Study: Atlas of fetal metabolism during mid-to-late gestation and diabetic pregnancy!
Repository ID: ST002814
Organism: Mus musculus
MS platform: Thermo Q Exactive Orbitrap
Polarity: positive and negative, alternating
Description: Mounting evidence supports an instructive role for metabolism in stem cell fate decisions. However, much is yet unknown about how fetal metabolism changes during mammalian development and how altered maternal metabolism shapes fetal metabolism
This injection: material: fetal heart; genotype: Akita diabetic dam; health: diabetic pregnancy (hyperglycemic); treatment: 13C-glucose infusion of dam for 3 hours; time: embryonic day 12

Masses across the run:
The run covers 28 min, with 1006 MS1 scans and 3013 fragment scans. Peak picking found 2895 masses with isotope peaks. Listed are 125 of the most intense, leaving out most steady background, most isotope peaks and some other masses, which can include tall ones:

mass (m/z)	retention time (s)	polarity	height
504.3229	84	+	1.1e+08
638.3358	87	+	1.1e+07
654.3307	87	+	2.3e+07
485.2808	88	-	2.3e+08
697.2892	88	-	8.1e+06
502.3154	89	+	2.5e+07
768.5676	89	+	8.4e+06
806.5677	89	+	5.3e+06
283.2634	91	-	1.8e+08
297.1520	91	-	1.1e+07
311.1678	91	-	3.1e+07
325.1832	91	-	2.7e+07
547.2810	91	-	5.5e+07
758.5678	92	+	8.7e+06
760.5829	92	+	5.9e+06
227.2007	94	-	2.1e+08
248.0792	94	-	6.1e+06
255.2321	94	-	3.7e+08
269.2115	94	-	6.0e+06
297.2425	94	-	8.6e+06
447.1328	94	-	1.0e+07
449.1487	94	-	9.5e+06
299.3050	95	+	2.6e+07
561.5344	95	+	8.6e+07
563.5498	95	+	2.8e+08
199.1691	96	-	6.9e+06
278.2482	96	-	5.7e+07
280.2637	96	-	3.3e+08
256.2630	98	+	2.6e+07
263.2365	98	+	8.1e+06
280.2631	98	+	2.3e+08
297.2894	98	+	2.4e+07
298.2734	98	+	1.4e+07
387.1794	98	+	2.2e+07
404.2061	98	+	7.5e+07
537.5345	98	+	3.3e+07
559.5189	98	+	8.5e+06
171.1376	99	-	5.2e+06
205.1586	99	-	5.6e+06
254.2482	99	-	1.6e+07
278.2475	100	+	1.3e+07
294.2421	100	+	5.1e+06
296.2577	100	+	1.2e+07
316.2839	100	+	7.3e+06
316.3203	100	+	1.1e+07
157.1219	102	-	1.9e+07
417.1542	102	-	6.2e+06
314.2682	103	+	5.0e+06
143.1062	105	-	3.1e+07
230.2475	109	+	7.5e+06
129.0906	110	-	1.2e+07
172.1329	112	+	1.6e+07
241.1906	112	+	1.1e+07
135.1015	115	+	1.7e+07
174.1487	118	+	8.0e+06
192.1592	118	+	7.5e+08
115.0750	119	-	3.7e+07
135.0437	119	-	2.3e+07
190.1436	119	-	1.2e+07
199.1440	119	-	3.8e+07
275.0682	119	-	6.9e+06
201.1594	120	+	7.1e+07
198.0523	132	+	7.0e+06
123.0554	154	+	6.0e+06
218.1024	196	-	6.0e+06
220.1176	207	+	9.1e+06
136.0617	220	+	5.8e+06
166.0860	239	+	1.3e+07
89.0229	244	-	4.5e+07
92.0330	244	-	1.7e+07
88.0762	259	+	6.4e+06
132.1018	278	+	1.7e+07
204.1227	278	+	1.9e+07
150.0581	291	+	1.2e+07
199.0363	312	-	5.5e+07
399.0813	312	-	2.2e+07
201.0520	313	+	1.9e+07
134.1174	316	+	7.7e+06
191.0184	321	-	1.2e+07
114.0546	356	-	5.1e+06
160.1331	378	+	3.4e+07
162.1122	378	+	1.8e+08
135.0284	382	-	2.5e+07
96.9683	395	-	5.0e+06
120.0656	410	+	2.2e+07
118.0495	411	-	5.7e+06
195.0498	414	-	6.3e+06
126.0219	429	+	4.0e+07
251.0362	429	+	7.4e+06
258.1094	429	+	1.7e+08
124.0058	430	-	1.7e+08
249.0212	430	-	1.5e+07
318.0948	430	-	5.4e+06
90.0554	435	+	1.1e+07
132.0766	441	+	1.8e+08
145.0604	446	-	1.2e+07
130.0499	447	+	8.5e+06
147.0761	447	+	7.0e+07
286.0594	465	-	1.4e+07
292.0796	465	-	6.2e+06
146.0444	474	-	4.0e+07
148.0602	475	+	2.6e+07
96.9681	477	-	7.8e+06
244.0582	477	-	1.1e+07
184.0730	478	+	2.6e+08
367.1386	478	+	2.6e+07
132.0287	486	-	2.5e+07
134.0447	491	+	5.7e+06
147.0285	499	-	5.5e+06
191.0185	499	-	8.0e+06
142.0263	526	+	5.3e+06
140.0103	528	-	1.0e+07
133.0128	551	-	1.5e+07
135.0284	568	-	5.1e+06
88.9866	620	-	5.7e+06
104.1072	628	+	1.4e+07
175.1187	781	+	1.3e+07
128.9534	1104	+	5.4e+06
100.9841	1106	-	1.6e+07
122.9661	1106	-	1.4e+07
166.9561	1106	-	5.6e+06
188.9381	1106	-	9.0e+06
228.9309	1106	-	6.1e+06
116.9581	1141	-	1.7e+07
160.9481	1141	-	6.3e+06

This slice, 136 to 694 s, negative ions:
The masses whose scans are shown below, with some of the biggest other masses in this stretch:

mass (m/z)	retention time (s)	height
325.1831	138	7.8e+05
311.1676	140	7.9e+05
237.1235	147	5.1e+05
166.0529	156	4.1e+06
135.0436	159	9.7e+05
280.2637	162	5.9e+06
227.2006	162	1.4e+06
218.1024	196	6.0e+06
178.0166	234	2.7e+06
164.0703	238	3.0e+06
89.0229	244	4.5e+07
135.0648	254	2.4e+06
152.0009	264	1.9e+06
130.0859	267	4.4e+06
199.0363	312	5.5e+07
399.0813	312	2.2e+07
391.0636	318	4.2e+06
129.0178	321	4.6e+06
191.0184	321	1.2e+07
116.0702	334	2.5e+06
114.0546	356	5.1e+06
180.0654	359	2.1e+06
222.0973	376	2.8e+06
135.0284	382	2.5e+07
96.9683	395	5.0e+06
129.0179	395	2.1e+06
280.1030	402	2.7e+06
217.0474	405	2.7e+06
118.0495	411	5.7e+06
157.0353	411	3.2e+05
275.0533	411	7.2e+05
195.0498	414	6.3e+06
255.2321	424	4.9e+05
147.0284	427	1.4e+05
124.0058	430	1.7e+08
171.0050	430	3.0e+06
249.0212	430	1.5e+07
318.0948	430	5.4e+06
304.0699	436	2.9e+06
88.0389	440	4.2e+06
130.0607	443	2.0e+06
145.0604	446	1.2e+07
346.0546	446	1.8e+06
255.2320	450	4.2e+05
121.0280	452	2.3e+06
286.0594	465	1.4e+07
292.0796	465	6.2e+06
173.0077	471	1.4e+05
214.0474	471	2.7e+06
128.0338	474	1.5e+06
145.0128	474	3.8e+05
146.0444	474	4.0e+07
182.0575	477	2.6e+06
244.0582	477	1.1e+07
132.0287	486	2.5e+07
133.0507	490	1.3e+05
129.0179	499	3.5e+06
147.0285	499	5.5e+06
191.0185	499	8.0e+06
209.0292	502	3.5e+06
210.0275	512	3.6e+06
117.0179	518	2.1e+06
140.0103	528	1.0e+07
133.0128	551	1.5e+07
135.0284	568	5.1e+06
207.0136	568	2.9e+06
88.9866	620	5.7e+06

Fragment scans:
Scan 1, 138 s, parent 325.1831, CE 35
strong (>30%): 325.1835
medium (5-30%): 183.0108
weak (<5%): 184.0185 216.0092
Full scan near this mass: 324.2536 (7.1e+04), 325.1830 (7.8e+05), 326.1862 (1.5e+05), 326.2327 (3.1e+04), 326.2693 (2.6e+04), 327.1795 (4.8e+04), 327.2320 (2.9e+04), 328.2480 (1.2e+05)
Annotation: Ion formula C18H29O3S-; adduct and structure open. A better scan would help confirm this.

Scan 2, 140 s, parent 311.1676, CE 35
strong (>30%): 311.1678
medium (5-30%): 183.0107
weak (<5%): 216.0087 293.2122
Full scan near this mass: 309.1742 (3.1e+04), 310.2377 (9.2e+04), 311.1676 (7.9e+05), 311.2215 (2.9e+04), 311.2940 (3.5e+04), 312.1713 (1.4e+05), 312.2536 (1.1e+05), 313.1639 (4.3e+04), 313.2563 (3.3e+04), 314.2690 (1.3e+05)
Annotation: Ion formula probably C17H27O3S-.

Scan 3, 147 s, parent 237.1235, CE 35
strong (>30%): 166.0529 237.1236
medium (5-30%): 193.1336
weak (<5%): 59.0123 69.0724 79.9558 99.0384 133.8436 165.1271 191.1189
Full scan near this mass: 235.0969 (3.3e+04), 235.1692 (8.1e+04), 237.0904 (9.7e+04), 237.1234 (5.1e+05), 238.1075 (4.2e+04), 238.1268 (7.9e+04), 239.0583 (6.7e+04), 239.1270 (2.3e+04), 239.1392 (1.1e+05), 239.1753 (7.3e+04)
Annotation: Ion formula probably C12H17N2O3-. A better scan would help confirm this.

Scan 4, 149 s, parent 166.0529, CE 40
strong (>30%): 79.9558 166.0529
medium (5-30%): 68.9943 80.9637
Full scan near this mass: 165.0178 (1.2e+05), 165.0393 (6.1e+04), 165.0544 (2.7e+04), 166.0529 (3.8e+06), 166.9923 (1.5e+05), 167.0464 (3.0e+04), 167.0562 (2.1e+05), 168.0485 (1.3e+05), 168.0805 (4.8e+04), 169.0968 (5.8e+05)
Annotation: Likely inorganic or metal-containing ion. A better scan would help confirm this.

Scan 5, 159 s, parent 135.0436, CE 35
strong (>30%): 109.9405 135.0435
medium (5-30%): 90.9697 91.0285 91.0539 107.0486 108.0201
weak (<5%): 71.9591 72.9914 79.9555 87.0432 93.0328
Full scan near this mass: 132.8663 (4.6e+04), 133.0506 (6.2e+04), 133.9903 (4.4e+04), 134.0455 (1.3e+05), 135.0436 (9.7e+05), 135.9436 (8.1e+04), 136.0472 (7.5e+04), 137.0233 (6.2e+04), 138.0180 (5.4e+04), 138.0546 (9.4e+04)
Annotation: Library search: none. Formula: undetermined. Losses from the precursor: CO to 107.0486, CO2 to 91.0539. By mass alone: 108.0201 C4H2N3O-.

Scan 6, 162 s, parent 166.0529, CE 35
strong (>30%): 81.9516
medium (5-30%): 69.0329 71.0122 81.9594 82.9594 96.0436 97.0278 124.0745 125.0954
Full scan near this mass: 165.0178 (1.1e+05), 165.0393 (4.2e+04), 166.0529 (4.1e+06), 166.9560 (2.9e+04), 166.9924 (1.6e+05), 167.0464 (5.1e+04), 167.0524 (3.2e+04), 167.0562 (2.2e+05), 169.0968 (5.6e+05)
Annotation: Likely inorganic or metal-containing ion.

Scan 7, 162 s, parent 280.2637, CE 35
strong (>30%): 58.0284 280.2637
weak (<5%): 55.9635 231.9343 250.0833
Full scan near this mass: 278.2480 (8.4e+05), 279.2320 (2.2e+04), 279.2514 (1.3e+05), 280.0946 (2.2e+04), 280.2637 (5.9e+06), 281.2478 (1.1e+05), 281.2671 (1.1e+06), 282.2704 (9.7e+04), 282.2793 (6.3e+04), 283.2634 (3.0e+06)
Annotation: Ion formula probably C18H34NO-.

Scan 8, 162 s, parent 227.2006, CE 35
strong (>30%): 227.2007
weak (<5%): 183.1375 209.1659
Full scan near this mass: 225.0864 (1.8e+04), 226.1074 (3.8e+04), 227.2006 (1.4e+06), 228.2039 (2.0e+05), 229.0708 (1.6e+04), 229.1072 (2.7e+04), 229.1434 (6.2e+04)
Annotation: Ion formula probably C14H27O2-. A better scan would help confirm this.

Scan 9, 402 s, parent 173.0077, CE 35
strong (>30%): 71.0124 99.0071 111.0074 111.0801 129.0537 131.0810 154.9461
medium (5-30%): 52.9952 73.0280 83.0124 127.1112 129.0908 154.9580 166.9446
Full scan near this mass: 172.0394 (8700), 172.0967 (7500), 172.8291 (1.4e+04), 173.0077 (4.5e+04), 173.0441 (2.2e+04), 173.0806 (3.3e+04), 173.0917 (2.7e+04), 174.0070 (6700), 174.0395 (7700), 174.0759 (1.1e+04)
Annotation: C6H5O6-; most likely C6H6O6 as [M-H]-. No structure assigned. Much of the strong signal is not assigned to this ion. The spectrum may be mixed.

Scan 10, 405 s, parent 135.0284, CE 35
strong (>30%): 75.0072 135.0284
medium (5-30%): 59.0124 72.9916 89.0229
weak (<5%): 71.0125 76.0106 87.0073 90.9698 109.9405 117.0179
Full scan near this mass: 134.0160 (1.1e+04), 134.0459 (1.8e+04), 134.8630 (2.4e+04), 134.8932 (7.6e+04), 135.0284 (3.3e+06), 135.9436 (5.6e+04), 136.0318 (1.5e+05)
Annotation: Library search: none. Formula: undetermined. Losses from the precursor: CH2O2 to 89.0229, C2H4O2 to 75.0072.

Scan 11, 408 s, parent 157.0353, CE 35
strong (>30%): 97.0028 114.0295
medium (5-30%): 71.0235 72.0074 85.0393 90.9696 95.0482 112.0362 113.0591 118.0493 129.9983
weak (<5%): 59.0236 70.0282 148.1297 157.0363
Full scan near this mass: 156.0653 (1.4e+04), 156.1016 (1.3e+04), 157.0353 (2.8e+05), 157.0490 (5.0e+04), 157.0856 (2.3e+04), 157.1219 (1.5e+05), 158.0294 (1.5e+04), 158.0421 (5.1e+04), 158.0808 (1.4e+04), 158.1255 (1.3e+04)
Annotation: Ion formula probably C4H5N4O3-. The call may need more than this one scan.

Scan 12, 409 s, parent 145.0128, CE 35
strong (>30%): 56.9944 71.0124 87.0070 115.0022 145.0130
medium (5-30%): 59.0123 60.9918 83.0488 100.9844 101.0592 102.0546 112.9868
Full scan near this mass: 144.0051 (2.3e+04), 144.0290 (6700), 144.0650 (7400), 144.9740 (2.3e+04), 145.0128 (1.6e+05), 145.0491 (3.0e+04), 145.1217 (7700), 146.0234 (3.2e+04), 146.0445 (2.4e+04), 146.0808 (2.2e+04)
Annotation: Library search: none. Formula: undetermined. Losses from the precursor: CH2O to 115.0022, C2H2O3 to 71.0124.

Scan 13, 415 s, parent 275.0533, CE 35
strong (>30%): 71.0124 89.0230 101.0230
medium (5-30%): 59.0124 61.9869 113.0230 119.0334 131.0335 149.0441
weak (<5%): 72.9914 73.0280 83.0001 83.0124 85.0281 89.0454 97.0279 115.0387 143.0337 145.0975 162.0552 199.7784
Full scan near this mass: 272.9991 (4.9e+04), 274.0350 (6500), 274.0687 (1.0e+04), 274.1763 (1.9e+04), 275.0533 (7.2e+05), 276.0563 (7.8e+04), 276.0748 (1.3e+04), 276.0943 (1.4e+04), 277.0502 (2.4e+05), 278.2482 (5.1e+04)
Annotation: Ion formula probably C8H16ClO8-.

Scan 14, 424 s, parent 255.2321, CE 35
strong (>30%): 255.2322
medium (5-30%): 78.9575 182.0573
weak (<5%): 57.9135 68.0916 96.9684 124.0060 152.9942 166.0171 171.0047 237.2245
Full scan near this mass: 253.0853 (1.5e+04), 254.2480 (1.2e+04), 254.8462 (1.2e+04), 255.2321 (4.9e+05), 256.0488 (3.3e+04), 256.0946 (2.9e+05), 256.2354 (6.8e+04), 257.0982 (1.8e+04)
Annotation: Ion formula C16H31O2-; adduct and structure open. A better scan would help confirm this.

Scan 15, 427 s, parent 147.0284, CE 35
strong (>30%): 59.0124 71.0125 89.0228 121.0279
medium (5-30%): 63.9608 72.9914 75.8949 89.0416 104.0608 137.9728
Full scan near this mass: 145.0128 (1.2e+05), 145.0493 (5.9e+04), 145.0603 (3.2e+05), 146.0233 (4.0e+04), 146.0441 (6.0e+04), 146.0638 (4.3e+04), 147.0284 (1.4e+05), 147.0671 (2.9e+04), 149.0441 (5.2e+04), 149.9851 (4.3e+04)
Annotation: Ion formula probably C5H7O5-. Much of the strong signal is not assigned to this ion.

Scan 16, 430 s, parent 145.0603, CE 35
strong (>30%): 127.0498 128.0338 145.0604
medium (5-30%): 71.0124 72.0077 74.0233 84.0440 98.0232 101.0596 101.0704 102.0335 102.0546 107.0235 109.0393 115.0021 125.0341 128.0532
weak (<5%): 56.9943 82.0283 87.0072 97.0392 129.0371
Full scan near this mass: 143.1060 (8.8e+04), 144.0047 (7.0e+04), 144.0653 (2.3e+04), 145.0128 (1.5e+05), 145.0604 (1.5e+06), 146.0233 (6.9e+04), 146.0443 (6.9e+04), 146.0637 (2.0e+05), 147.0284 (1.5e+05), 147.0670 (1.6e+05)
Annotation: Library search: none. Formula: undetermined. Losses from the precursor: NH3 to 128.0338, H2O to 127.0498, 2 H2O to 109.0393, CO2 to 101.0704.

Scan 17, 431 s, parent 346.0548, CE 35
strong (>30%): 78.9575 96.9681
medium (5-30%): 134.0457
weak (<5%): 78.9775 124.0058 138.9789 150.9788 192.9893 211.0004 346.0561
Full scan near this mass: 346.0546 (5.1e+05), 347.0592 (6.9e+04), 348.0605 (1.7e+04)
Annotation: Ion formula probably C10H13N5O7P-. A better scan would help confirm this. Much of the strong signal is not assigned to this ion.

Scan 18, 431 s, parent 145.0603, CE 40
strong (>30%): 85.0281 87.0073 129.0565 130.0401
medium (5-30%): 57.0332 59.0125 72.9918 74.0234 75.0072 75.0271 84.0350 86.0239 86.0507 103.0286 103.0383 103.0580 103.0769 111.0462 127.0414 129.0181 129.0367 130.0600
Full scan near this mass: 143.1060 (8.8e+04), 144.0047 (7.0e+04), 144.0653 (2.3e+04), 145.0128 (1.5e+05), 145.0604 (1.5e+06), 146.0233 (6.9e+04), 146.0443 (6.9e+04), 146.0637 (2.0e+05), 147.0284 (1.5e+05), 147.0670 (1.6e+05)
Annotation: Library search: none. Formula: undetermined.

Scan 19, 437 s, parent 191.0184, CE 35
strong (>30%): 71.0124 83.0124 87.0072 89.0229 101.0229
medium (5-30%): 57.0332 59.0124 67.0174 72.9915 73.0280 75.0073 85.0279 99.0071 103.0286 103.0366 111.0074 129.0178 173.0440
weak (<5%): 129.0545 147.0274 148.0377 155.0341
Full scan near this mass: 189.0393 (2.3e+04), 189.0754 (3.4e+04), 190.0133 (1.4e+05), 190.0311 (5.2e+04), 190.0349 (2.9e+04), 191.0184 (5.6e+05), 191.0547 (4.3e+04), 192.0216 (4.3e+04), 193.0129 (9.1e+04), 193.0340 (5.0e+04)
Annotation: Ion formula C6H7O7-; adduct and structure open. Much of the strong signal is not assigned to this ion.

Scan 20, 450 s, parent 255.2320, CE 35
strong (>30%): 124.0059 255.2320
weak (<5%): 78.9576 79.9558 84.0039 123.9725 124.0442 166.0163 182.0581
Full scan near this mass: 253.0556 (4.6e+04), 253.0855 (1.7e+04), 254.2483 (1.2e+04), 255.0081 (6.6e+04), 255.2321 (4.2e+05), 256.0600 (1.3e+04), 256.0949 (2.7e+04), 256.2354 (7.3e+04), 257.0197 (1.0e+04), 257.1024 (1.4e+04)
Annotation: C16H31O2-; most likely C16H32O2 as [M-H]-. No structure assigned.

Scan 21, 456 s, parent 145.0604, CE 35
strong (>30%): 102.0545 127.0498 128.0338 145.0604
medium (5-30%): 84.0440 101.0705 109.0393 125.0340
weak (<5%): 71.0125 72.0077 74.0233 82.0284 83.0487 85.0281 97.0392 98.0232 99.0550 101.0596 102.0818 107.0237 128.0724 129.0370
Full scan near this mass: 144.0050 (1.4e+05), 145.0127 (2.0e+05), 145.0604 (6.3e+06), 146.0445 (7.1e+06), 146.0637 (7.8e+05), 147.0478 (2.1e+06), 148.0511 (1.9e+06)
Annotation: C5H10N2O3, seen as [M-H]-; assigned to Glutamine, NC(=O)CCC(N)C(=O)O.

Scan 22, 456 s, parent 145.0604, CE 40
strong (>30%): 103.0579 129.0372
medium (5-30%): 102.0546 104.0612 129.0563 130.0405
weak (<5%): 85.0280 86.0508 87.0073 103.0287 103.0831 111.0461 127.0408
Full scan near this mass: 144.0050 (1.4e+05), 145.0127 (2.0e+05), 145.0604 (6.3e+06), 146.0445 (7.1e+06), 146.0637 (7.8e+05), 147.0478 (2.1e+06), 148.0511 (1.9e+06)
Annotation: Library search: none. Formula: undetermined.

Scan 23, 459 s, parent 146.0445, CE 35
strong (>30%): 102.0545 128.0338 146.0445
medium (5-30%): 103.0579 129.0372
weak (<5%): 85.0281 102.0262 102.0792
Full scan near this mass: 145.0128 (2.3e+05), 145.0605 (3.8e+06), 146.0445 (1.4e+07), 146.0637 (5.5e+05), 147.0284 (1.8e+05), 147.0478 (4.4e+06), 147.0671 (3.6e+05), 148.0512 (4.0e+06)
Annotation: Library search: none. Formula: undetermined. Losses from the precursor: H2O to 128.0338, CO2 to 102.0545.

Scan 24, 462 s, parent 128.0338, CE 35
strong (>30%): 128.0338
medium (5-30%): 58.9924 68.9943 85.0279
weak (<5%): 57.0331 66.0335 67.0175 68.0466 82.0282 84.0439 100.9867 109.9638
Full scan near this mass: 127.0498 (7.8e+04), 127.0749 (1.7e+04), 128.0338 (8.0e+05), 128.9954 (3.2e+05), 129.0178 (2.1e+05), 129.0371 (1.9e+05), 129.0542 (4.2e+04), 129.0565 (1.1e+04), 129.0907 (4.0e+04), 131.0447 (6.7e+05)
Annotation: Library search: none. Formula: undetermined. Losses from the precursor: HNCO to 85.0279, CH2O2 to 82.0282.

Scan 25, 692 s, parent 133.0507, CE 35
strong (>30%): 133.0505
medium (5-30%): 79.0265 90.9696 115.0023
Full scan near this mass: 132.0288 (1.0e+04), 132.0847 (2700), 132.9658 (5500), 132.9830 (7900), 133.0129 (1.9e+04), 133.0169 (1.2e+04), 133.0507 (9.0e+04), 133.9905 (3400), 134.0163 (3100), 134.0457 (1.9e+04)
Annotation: Ion formula probably C5H9O4-.

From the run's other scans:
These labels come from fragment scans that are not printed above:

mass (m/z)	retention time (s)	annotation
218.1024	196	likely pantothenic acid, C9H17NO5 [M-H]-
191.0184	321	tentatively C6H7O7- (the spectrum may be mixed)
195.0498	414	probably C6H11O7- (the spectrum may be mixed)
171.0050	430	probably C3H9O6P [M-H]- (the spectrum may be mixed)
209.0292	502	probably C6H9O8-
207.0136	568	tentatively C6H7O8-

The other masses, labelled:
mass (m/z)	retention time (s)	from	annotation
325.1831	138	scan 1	probably C18H29O3S-
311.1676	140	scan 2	tentatively C17H27O3S-
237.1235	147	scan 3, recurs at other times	tentatively C12H17N2O3- (perhaps background, or a peak's tail)
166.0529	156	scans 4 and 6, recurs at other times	probably an inorganic or metal-containing ion (perhaps background, or a peak's tail)
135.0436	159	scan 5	no label
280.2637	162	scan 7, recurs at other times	tentatively C18H34NO- (perhaps background, or a peak's tail)
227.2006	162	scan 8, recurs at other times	tentatively C14H27O2- (perhaps background, or a peak's tail)
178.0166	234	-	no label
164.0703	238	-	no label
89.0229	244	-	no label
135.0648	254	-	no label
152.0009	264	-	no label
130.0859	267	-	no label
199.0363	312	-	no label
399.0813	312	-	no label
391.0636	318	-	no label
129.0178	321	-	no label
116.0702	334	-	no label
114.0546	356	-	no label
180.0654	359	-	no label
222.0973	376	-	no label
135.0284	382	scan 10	no label
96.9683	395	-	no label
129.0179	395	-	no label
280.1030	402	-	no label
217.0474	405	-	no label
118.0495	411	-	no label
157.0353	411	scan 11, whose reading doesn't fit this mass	no label
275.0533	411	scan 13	tentatively C8H16ClO8-
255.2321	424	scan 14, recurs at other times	probably C16H31O2- (perhaps background, or a peak's tail)
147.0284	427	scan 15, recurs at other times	tentatively C5H7O5- (the spectrum may be mixed) (perhaps background, or a peak's tail)
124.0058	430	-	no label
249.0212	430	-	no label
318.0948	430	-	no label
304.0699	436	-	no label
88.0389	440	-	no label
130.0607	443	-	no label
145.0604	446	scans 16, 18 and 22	no label
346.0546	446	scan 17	tentatively C10H13N5O7P- (the spectrum may be mixed)
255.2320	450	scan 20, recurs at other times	probably C16H32O2 [M-H]- (perhaps background, or a peak's tail)
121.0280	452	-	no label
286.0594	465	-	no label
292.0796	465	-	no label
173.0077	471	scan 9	probably C6H6O6 [M-H]- (the spectrum may be mixed)
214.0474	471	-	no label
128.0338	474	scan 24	no label
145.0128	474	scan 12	no label
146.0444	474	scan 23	no label
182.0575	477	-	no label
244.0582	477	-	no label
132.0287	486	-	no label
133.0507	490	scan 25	tentatively C5H9O4-
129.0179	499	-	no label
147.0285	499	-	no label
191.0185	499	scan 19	probably C6H7O7- (the spectrum may be mixed)
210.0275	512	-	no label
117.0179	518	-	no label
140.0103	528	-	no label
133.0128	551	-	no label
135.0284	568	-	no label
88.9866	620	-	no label